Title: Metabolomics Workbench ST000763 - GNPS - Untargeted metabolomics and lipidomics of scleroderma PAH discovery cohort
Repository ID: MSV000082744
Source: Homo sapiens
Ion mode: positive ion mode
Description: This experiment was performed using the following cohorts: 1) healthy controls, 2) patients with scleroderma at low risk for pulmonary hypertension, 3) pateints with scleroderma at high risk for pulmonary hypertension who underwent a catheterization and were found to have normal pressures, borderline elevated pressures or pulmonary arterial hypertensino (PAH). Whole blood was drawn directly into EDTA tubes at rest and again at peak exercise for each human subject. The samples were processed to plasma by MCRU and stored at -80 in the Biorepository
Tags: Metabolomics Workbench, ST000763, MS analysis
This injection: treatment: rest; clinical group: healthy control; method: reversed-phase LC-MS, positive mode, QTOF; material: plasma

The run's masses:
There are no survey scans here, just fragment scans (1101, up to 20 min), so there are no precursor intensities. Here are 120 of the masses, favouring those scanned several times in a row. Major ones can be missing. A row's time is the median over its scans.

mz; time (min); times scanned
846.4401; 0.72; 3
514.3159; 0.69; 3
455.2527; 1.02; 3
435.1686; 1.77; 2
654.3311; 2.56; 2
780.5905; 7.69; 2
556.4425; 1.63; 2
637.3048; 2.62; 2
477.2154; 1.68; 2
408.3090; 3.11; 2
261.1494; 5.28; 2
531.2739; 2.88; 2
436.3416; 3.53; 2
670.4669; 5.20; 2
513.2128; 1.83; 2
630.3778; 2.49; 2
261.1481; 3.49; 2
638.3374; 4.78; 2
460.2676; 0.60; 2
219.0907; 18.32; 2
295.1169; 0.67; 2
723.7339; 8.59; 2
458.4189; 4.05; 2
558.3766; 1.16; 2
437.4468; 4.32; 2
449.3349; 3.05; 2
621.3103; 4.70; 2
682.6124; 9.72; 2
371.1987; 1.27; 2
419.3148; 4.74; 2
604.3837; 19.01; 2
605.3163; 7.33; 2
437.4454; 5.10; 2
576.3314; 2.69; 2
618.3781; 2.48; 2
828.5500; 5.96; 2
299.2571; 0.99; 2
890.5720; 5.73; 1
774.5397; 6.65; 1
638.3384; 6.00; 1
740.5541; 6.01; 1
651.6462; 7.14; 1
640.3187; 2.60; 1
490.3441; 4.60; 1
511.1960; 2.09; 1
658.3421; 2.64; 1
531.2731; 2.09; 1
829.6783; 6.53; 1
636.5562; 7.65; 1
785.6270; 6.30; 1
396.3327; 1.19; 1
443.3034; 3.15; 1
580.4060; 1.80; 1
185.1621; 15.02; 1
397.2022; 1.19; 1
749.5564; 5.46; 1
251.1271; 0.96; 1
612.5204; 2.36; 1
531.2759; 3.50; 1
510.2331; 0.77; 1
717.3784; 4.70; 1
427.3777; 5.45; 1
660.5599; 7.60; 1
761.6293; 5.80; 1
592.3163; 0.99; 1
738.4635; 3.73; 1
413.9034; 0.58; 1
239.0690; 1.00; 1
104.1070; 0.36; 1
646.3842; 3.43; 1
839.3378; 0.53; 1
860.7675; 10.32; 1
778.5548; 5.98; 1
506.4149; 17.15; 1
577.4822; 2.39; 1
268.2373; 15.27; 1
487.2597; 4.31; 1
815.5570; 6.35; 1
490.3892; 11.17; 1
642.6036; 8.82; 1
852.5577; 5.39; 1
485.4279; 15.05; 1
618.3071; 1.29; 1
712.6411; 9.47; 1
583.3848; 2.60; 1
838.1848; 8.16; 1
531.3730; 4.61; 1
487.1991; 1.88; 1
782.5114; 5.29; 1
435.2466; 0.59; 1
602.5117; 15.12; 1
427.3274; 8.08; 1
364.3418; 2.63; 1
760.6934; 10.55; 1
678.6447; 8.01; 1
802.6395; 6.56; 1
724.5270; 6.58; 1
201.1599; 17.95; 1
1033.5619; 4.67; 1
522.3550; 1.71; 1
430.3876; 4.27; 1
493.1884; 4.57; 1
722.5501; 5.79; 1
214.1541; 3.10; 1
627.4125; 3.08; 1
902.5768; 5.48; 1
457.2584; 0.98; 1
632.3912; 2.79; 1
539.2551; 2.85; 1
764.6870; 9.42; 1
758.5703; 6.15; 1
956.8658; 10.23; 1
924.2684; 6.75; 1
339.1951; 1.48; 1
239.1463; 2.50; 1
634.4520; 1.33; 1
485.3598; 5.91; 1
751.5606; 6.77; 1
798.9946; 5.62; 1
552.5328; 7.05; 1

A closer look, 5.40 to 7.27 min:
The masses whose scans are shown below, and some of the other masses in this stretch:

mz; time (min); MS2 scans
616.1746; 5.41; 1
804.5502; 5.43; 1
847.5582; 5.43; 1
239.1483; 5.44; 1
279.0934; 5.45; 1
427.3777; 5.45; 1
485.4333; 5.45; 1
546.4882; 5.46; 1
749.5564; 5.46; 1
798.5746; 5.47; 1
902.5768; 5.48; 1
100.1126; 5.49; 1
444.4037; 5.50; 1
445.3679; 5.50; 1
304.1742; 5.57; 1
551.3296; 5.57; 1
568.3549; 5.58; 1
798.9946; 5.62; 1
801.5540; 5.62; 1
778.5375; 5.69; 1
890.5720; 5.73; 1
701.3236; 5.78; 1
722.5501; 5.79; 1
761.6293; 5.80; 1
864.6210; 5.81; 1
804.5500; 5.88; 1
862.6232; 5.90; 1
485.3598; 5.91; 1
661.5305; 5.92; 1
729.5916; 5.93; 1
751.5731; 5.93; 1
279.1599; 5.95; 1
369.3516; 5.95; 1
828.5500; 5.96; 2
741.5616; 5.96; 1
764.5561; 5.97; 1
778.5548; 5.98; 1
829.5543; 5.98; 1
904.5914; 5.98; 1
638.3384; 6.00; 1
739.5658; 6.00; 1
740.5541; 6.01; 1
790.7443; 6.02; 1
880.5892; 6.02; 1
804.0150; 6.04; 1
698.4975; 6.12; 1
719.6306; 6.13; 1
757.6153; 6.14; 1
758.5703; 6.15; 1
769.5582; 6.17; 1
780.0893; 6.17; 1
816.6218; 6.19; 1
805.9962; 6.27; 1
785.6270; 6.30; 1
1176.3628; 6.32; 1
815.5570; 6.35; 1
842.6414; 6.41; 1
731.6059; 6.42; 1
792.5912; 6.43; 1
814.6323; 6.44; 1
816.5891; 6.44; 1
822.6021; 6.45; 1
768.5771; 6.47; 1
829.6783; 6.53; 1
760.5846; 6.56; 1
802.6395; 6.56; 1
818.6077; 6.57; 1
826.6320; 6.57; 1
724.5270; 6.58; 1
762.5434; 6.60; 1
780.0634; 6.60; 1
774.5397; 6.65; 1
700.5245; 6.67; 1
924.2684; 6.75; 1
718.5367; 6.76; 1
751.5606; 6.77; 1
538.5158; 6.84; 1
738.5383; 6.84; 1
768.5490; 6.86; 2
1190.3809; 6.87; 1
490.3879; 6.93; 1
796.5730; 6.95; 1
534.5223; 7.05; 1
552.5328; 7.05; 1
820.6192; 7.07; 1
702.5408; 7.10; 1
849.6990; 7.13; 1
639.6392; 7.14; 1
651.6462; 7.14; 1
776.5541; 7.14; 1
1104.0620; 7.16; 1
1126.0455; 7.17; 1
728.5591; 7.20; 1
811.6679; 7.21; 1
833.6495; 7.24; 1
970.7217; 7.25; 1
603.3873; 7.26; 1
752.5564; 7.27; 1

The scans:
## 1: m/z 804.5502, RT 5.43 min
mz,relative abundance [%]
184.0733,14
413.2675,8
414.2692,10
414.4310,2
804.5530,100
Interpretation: Probably PC 38:7, C46H78NO8P, as [M+H]+. A better scan would help confirm this. Confidence 0.84.
Peak assignments: m/z 804.5530 C46H79NO8P+ precursor | m/z 414.4310 C26H56NO2+ | m/z 184.0733 C5H15NO4P+

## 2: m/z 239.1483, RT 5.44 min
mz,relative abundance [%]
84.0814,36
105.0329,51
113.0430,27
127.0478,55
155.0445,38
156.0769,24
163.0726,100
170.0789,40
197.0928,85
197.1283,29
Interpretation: Small ions: 84.0814 C5H10N+. Often a marker: 84.0814 (lysine or pipecolate immonium); isomers are possible. Formula: undetermined. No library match.

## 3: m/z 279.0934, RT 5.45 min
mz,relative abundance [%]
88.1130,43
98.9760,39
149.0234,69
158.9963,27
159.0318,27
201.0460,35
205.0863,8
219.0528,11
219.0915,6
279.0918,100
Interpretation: The ion is C18H16OP+. Much of the strong signal is not assigned to this ion.

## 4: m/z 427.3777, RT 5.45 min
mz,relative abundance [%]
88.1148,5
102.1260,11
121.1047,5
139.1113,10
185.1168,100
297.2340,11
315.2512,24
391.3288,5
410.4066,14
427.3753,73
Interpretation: Likely formula C26H50O4 ([M+H]+, ion C26H51O4+). Confidence 0.92. Class: Fatty Acyls. A better scan would help confirm this.
Peak assignments: m/z 427.3753 C26H51O4+ precursor | m/z 315.2512 C18H35O4+ | m/z 185.1168 C10H17O3+ | m/z 139.1113 C9H15O+
Candidates for C26H50O4 [M+H]+, with the chance of each: 6% bis (2ethylhexyl) sebacate, CCCCC(CC)COC(=O)CCCCCCCCC(=O)OCC(CC)CCCC | 5% Dioctyl sebacate, CCCCCCCCOC(=O)CCCCCCCCC(=O)OCCCCCCCC | 89% something else

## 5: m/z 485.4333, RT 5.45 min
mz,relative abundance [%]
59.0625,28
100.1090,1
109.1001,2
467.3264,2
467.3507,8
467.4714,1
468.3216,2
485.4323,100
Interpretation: Tentative composition C28H57N2O4+. This ion alone may not settle the call.

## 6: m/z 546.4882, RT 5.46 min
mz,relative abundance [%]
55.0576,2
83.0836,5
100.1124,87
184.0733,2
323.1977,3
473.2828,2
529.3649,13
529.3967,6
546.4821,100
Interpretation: Small ions: 100.1124 C6H14N+. Formula candidates: C35H64NO3+ 0.22. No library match.

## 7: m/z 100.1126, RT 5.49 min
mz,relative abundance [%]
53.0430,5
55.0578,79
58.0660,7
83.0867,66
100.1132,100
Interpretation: The ion is C6H14N+.

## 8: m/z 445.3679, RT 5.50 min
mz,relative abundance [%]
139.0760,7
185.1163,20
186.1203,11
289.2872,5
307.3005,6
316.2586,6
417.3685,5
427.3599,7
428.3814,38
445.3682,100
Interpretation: The ion is C29H49O3+. A better scan would help confirm this.

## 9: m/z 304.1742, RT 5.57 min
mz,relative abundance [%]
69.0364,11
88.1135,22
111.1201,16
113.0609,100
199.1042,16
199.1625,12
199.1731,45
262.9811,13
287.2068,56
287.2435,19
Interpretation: Formula: undetermined. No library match.

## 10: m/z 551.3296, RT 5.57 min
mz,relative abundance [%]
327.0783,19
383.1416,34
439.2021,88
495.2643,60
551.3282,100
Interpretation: Tentatively bis(2,4-ditert-butylphenyl) phenyl phosphate, CC(C)(C)c1ccc(OP(=O)(Oc2ccccc2)Oc2ccc(C(C)(C)C)cc2C(C)(C)C)c(C(C)(C)C)c1 (C34H47O4P, [M+H]+). Confidence 0.55. Class: Organic phosphoric acids and derivatives.
Peak assignments: m/z 551.3282 C34H48O4P+ precursor | m/z 495.2643 C30H40O4P+ | m/z 439.2021 C26H32O4P+ | m/z 383.1416 C22H24O4P+ | m/z 327.0783 C18H16O4P+
Candidates for C34H47O4P [M+H]+, with the chance of each: 55% bis(2,4-ditert-butylphenyl) phenyl phosphate, CC(C)(C)c1ccc(OP(=O)(Oc2ccccc2)Oc2ccc(C(C)(C)C)cc2C(C)(C)C)c(C(C)(C)C)c1 | 45% something else

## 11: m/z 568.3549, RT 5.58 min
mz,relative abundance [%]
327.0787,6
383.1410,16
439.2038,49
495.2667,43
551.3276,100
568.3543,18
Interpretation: Comes out with scan 10, and together they fit one molecule, C34H47O4P, as [M+H]+ there and [M+NH4]+ here. That would make the ion C34H51NO4P+.
Peak assignments: m/z 568.3543 C34H51NO4P+ precursor | m/z 551.3276 C34H48O4P+ | m/z 495.2667 C30H40O4P+ | m/z 439.2038 C26H32O4P+ | m/z 383.1410 C22H24O4P+ | m/z 327.0787 C18H16O4P+
Candidates for C34H47O4P [M+NH4]+, with the chance of each: 22% bis(2,4-ditert-butylphenyl) phenyl phosphate, CC(C)(C)c1ccc(OP(=O)(Oc2ccccc2)Oc2ccc(C(C)(C)C)cc2C(C)(C)C)c(C(C)(C)C)c1 | 12% CC(C)(C)c1ccc(OP(=O)(Oc2ccc(C(C)(C)C)cc2)Oc2ccc(C(C)(C)C)cc2C(C)(C)C)cc1 (in silico) | 66% something else

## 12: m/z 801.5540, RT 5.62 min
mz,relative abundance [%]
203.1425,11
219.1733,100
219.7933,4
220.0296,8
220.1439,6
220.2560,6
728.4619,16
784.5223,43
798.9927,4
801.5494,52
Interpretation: Tentatively Irganox 3114, CC(C)(C)c1cc(Cn2c(=O)n(Cc3cc(C(C)(C)C)c(O)c(C(C)(C)C)c3)c(=O)n(Cc3cc(C(C)(C)C)c(O)c(C(C)(C)C)c3)c2=O)cc(C(C)(C)C)c1O (C48H69N3O6, [M+NH4]+). Confidence 0.66. Class: Benzene and substituted derivatives.
Peak assignments: m/z 801.5494 C48H73N4O6+ precursor | m/z 784.5223 C48H70N3O6+ | m/z 728.4619 C44H62N3O6+ | m/z 220.1439 C12H18N3O+ | m/z 203.1425 C14H19O+
Candidates for C48H69N3O6 [M+NH4]+, with the chance of each: 66% Irganox 3114, CC(C)(C)c1cc(Cn2c(=O)n(Cc3cc(C(C)(C)C)c(O)c(C(C)(C)C)c3)c(=O)n(Cc3cc(C(C)(C)C)c(O)c(C(C)(C)C)c3)c2=O)cc(C(C)(C)C)c1O | 34% something else

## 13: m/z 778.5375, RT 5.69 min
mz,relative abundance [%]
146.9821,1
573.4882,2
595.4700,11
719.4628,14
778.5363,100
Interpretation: Tentative composition C42H78NNaO8P+. Confidence 0.51.
Peak assignments: m/z 778.5363 C42H78NNaO8P+ precursor | m/z 719.4628 C39H69NaO8P+ | m/z 146.9821 C2H5NaO4P+

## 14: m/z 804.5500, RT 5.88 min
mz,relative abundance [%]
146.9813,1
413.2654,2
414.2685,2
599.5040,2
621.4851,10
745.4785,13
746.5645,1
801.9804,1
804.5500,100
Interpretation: Likely formula C44H80NO8P ([M+Na]+, ion C44H80NNaO8P+). Confidence 0.73. Class: Glycerophospholipids.
Peak assignments: m/z 804.5500 C44H80NNaO8P+ precursor | m/z 745.4785 C41H71NaO8P+ | m/z 146.9813 C2H5NaO4P+

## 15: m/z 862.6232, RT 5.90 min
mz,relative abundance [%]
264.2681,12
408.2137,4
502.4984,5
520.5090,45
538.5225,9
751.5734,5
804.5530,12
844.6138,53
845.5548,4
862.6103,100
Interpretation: A weak lead: Hex2Cer 34:1;O2, C46H87NO13, [M+H]+. Confidence 0.65.
Peak assignments: m/z 844.6138 C46H86NO12+ | m/z 751.5734 C44H79O9+ | m/z 538.5225 C34H68NO3+ | m/z 520.5090 C34H66NO2+ | m/z 502.4984 C34H64NO+ | m/z 264.2681 C18H34N+

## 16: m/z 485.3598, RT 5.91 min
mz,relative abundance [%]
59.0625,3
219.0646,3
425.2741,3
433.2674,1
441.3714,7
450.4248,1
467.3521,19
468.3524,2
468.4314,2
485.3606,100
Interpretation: Losses from the precursor: H2O to 467.3521, CO2 to 441.3714. Formula candidates: C31H49O4+ 0.71. Top candidate: [M+H]+ of C31H48O4. If C31H49O4+: assigned product ions: 467.3521 C31H47O3+, 441.3714 C30H49O2+, 219.0646 C12H11O4+. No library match.

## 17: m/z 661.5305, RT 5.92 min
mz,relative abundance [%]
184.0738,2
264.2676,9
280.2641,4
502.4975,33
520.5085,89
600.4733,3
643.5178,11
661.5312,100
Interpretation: Probably PE-Cer 34:1;O2, C36H73N2O6P, as [M+H]+. A better scan would help confirm this. Confidence 0.74.
Peak assignments: m/z 661.5312 C36H74N2O6P+ precursor | m/z 643.5178 C36H72N2O5P+ | m/z 520.5085 C34H66NO2+ | m/z 502.4975 C34H64NO+ | m/z 280.2641 C18H34NO+ | m/z 264.2676 C18H34N+

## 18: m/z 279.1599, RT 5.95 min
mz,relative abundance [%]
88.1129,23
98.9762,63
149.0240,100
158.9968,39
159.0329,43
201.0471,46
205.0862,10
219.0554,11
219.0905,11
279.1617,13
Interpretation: Reads as calcium adduct ion (CaC10H27N2O4+). Confidence 0.73.

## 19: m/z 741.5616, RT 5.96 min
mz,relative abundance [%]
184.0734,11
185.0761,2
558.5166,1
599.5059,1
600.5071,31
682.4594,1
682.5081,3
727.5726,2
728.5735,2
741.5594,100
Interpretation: Tentative composition C42H79NO7P+. The selected precursor is its M+1 isotope peak. Confidence 0.85.

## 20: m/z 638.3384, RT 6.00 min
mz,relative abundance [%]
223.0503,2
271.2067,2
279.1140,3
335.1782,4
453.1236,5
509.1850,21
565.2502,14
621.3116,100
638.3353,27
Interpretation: Tentative composition C33H54NO7P2+. Confidence 0.59.
Peak assignments: m/z 638.3353 C33H54NO7P2+ precursor | m/z 621.3116 C33H51O7P2+ | m/z 565.2502 C29H43O7P2+ | m/z 509.1850 C25H35O7P2+ | m/z 453.1236 C21H27O7P2+
Candidates for C33H50O7P2 [M+NH4]+, with the chance of each: 39% CC(C)(C)c1ccc(OP2OCC3(CO2)COP(=O)(Oc2ccc(C(C)(C)C)cc2C(C)(C)C)OC3)c(C(C)(C)C)c1 | 61% something else

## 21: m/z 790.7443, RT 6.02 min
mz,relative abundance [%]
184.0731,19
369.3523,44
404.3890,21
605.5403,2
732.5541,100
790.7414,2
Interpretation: Tentative composition C54H96NO2+.

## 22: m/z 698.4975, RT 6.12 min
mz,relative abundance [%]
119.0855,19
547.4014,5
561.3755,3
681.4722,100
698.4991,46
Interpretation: Tentative composition C42H68NO7+. Confidence 0.58.
Peak assignments: m/z 698.4991 C42H68NO7+ precursor | m/z 681.4722 C42H65O7+ | m/z 547.4014 C33H55O6+ | m/z 119.0855 C9H11+
Candidates for C42H64O7 [M+NH4]+, with the chance of each: 14% CCCCCCCCCCCCCCCCCC(=O)OCC(O)C1OC(c2ccc(C)c(C)c2)OC2COC(c3ccc(C)c(C)c3)OC21 | 86% something else

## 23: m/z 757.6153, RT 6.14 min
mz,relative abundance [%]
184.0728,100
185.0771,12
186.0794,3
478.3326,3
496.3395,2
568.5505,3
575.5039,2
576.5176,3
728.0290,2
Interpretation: Likely formula C43H85N2O6P ([M+H]+, ion C43H86N2O6P+). Confidence 0.98. Class: Sphingolipids.
Peak assignments: m/z 184.0728 C5H15NO4P+

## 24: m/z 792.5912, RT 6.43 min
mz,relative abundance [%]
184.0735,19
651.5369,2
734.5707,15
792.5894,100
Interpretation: Likely formula C46H82NO7P ([M+H]+, ion C46H83NO7P+). Confidence 0.84. Class: Glycerophospholipids.
Peak assignments: m/z 792.5894 C46H83NO7P+ precursor | m/z 184.0735 C5H15NO4P+

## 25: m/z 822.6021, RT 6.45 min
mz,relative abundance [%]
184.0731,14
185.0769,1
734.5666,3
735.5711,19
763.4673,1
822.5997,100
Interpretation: The ion is C47H85NO8P+. Confidence 0.91. Class: Glycerophospholipids.
Peak assignments: m/z 822.5997 C47H85NO8P+ precursor | m/z 735.5711 C44H80O6P+ | m/z 184.0731 C5H15NO4P+

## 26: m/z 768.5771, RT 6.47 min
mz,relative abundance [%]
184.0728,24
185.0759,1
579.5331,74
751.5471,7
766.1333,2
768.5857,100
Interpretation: Formula only (level 4): ion C40H83NO10P+; adduct uncertain.
Peak assignments: m/z 751.5471 C40H80O10P+ | m/z 579.5331 C37H71O4+ | m/z 184.0728 C5H15NO4P+

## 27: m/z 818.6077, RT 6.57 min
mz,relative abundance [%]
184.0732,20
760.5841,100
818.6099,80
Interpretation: Tentative composition C48H85NO7P+. A better scan would help confirm this.

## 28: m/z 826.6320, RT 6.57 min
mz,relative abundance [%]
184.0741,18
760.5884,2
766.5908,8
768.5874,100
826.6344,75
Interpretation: Tentative composition C45H90NNaO8P+. This ion alone may not settle the call. Confidence 0.82.

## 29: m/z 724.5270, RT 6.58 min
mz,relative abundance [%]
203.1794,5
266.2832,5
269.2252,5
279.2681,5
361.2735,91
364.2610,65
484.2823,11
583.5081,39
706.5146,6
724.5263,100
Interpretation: A weak lead: PE O-36:5, C41H74NO7P, [M+H]+. Confidence 0.59.
Peak assignments: m/z 724.5263 C41H75NO7P+ precursor | m/z 706.5146 C41H73NO6P+ | m/z 583.5081 C39H67O3+ | m/z 484.2823 C25H43NO6P+ | m/z 364.2610 C18H39NO4P+ | m/z 361.2735 C23H37O3+ | m/z 279.2681 C19H35O+ | m/z 269.2252 C20H29+ | m/z 266.2832 C18H36N+ | m/z 203.1794 C15H23+

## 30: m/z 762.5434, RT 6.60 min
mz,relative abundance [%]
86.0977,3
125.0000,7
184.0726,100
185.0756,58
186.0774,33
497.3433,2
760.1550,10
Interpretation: [M+H]+ of PC O-36:7, C44H76NO7P (rule-based lipid annotation).
Peak assignments: m/z 184.0726 C5H15NO4P+ | m/z 125.0000 C2H6O4P+

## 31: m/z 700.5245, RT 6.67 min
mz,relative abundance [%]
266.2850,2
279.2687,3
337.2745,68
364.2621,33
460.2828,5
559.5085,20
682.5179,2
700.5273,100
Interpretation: A weak lead: PE O-34:3, C39H74NO7P, [M+H]+. Confidence 0.58.
Peak assignments: m/z 700.5273 C39H75NO7P+ precursor | m/z 559.5085 C37H67O3+ | m/z 460.2828 C23H43NO6P+ | m/z 337.2745 C21H37O3+ | m/z 279.2687 C19H35O+

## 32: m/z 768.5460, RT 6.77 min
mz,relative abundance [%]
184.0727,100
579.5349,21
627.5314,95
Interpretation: Tentative composition C43H77NO8P+. The selected precursor is its M+2 isotope peak. Confidence 0.62.

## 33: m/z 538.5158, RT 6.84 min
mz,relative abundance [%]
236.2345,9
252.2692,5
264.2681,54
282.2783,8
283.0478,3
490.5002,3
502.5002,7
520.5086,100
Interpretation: [M+H]+ of Cer 18:1;O2/16:0, C34H67NO3; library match, given at the level the spectrum supports. (ceramide).
Peak assignments: m/z 520.5086 C34H66NO2+ | m/z 502.5002 C34H64NO+ | m/z 490.5002 C33H64NO+ | m/z 282.2783 C18H36NO+ | m/z 264.2681 C18H34N+ | m/z 252.2692 C17H34N+

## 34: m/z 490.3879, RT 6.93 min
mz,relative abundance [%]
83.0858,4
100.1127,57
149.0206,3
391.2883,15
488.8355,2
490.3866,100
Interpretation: Likely formula C30H51NO4 ([M+H]+, ion C30H52NO4+). Confidence 0.87.
Peak assignments: m/z 490.3866 C30H52NO4+ precursor | m/z 100.1127 C6H14N+ | m/z 83.0858 C6H11+

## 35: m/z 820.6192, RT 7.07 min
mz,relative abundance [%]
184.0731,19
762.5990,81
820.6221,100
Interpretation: Tentative composition C48H87NO7P+. A better scan would help confirm this.

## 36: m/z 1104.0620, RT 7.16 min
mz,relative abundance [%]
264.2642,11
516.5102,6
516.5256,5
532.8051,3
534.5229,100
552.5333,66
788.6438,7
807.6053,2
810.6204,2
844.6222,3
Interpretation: Tentative composition C70H139N2O6+. Much of the strong signal is not assigned to this ion.

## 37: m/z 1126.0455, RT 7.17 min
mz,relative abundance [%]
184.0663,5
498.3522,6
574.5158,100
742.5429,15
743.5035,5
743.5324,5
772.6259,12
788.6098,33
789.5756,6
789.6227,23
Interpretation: Tentative composition C70H138N2NaO6+. This ion alone may not settle the call. Much of the strong signal is not assigned to this ion.

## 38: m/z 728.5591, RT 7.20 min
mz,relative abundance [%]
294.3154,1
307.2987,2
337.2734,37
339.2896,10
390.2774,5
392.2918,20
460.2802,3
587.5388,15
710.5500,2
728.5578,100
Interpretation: A weak lead: PE O-36:3, C41H78NO7P, [M+H]+. Confidence 0.52.
Peak assignments: m/z 728.5578 C41H79NO7P+ precursor | m/z 710.5500 C41H77NO6P+ | m/z 587.5388 C39H71O3+ | m/z 460.2802 C23H43NO6P+ | m/z 392.2918 C20H43NO4P+ | m/z 339.2896 C21H39O3+ | m/z 337.2734 C21H37O3+ | m/z 307.2987 C21H39O+

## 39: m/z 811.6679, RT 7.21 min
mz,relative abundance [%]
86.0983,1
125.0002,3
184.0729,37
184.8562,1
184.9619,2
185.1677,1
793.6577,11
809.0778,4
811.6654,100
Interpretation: SM 42:3;O2, C47H91N2O6P, [M+H]+; sphingomyelin by its class-specific fragments.
Peak assignments: m/z 811.6654 C47H92N2O6P+ precursor | m/z 793.6577 C47H90N2O5P+ | m/z 184.0729 C5H15NO4P+ | m/z 125.0002 C2H6O4P+

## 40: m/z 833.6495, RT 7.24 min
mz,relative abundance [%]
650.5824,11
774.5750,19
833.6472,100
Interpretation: Elutes with scan 39, and together they fit one molecule, C47H91N2O6P, as [M+H]+ there and [M+Na]+ here. Lipid SM 42:3;O2 (C47H91N2O6P, [M+Na]+); chains and positions are not fixed. Confidence 0.97.
Peak assignments: m/z 833.6472 C47H91N2NaO6P+ precursor | m/z 774.5750 C44H82NNaO6P+

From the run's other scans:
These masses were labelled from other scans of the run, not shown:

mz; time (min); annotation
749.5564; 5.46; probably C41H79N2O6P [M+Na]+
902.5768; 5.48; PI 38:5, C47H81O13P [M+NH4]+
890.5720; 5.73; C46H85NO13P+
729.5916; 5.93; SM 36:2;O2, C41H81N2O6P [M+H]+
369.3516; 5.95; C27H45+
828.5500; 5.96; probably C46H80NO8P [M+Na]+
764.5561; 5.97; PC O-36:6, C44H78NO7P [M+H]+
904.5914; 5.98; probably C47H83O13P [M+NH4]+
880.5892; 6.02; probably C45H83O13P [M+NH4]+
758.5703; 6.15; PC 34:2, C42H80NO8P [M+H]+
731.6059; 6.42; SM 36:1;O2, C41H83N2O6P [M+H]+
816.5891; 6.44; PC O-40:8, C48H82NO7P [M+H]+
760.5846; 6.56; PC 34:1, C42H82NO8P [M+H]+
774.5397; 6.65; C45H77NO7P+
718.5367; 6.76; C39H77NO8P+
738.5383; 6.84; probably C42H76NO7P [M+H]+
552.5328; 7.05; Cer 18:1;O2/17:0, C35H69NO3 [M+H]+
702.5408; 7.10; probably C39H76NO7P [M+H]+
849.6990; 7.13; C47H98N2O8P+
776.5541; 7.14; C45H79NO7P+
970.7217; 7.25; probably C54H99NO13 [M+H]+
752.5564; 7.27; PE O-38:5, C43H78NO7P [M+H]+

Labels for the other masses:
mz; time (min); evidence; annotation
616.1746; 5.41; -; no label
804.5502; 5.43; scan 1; likely PC 38:7, C46H78NO8P [M+H]+
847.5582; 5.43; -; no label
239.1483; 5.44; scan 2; no label
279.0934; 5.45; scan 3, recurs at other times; probably C18H16OP+ (the spectrum may be mixed) (perhaps background, or a peak's tail)
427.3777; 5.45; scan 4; probably C26H50O4 [M+H]+
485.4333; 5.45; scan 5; tentatively C28H57N2O4+
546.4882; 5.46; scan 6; no label
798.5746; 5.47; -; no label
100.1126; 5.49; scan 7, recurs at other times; probably C6H14N+ (perhaps background, or a peak's tail)
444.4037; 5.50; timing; probably [M+NH4]+ of the molecule that gives 427.3777 (C26H50O4)
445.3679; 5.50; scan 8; probably C29H49O3+
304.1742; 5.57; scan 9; no label
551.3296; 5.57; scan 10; tentatively bis(2,4-ditert-butylphenyl) phenyl phosphate, C34H47O4P [M+H]+, usually a lab contaminant
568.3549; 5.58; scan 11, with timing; probably [M+NH4]+ of the molecule that gives 551.3296 (tentatively bis(2,4-ditert-butylphenyl) phenyl phosphate), usually a lab contaminant
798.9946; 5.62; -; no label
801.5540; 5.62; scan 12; tentatively Irganox 3114, C48H69N3O6 [M+NH4]+, usually a lab contaminant
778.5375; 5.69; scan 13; tentatively C42H78NNaO8P+
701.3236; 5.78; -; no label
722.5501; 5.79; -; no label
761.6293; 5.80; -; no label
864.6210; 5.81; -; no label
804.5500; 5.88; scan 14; probably C44H80NO8P [M+Na]+
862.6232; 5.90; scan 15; tentatively Hex2Cer 34:1;O2, C46H87NO13 [M+H]+
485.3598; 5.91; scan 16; no label
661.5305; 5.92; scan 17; likely PE-Cer 34:1;O2, C36H73N2O6P [M+H]+
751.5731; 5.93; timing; probably [M+Na]+ of the molecule that gives 729.5916 (SM 36:2;O2)
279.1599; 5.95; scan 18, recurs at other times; probably a calcium adduct ion (perhaps background, or a peak's tail)
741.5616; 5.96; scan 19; perhaps an isotope peak of C42H79NO7P+
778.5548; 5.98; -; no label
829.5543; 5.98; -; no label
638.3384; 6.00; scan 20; tentatively C33H54NO7P2+
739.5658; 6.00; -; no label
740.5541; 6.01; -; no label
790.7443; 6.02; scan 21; tentatively C54H96NO2+
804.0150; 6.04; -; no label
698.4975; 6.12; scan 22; tentatively C42H68NO7+
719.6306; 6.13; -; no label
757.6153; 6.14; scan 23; probably C43H85N2O6P [M+H]+
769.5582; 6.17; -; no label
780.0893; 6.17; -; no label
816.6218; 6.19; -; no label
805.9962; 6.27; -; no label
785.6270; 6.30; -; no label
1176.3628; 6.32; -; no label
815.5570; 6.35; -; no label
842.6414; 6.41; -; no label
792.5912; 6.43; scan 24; probably C46H82NO7P [M+H]+
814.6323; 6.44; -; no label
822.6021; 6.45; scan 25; C47H85NO8P+
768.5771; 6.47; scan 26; C40H83NO10P+
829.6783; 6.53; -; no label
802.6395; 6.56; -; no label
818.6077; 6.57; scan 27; tentatively C48H85NO7P+
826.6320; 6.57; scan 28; tentatively C45H90NNaO8P+
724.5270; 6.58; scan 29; tentatively PE O-36:5, C41H74NO7P [M+H]+
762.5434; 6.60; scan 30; PC O-36:7, C44H76NO7P [M+H]+
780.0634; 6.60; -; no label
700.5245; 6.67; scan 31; tentatively PE O-34:3, C39H74NO7P [M+H]+
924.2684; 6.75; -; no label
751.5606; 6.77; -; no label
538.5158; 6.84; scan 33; putatively Cer 18:1;O2/16:0, C34H67NO3 [M+H]+
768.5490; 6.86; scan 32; perhaps an isotope peak of C43H77NO8P+
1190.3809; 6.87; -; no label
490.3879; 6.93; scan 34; probably C30H51NO4 [M+H]+
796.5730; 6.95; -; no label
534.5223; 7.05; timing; probably [M+H-H2O]+ of the molecule that gives 552.5328 (Cer 18:1;O2/17:0)
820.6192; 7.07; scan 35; tentatively C48H87NO7P+
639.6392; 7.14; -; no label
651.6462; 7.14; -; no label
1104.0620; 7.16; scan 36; tentatively C70H139N2O6+ (the spectrum may be mixed)
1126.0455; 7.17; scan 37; tentatively C70H138N2NaO6+ (the spectrum may be mixed)
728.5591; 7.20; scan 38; tentatively PE O-36:3, C41H78NO7P [M+H]+
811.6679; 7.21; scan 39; SM 42:3;O2, C47H91N2O6P [M+H]+
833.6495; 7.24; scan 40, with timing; probably [M+Na]+ of the molecule that gives 811.6679 (SM 42:3;O2)
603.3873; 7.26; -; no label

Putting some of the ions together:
- At 5.45 min, 2 masses probably come from one molecule, C26H50O4: 427.3777 [M+H]+ and 444.4037 [M+NH4]+.
- At 5.57 min, 2 masses probably come from one molecule, tentatively bis(2,4-ditert-butylphenyl) phenyl phosphate (C34H47O4P), usually a lab contaminant: 551.3296 [M+H]+ and 568.3549 [M+NH4]+.
- At 5.93 min, 2 masses probably come from one molecule, SM 36:2;O2 (C41H81N2O6P): 729.5916 [M+H]+ and 751.5731 [M+Na]+.
- At 7.05 min, 2 masses probably come from one molecule, Cer 18:1;O2/17:0 (C35H69NO3): 552.5328 [M+H]+ and 534.5223 [M+H-H2O]+.
- At 7.21 min, 2 masses probably come from one molecule, SM 42:3;O2 (C47H91N2O6P): 811.6679 [M+H]+ and 833.6495 [M+Na]+.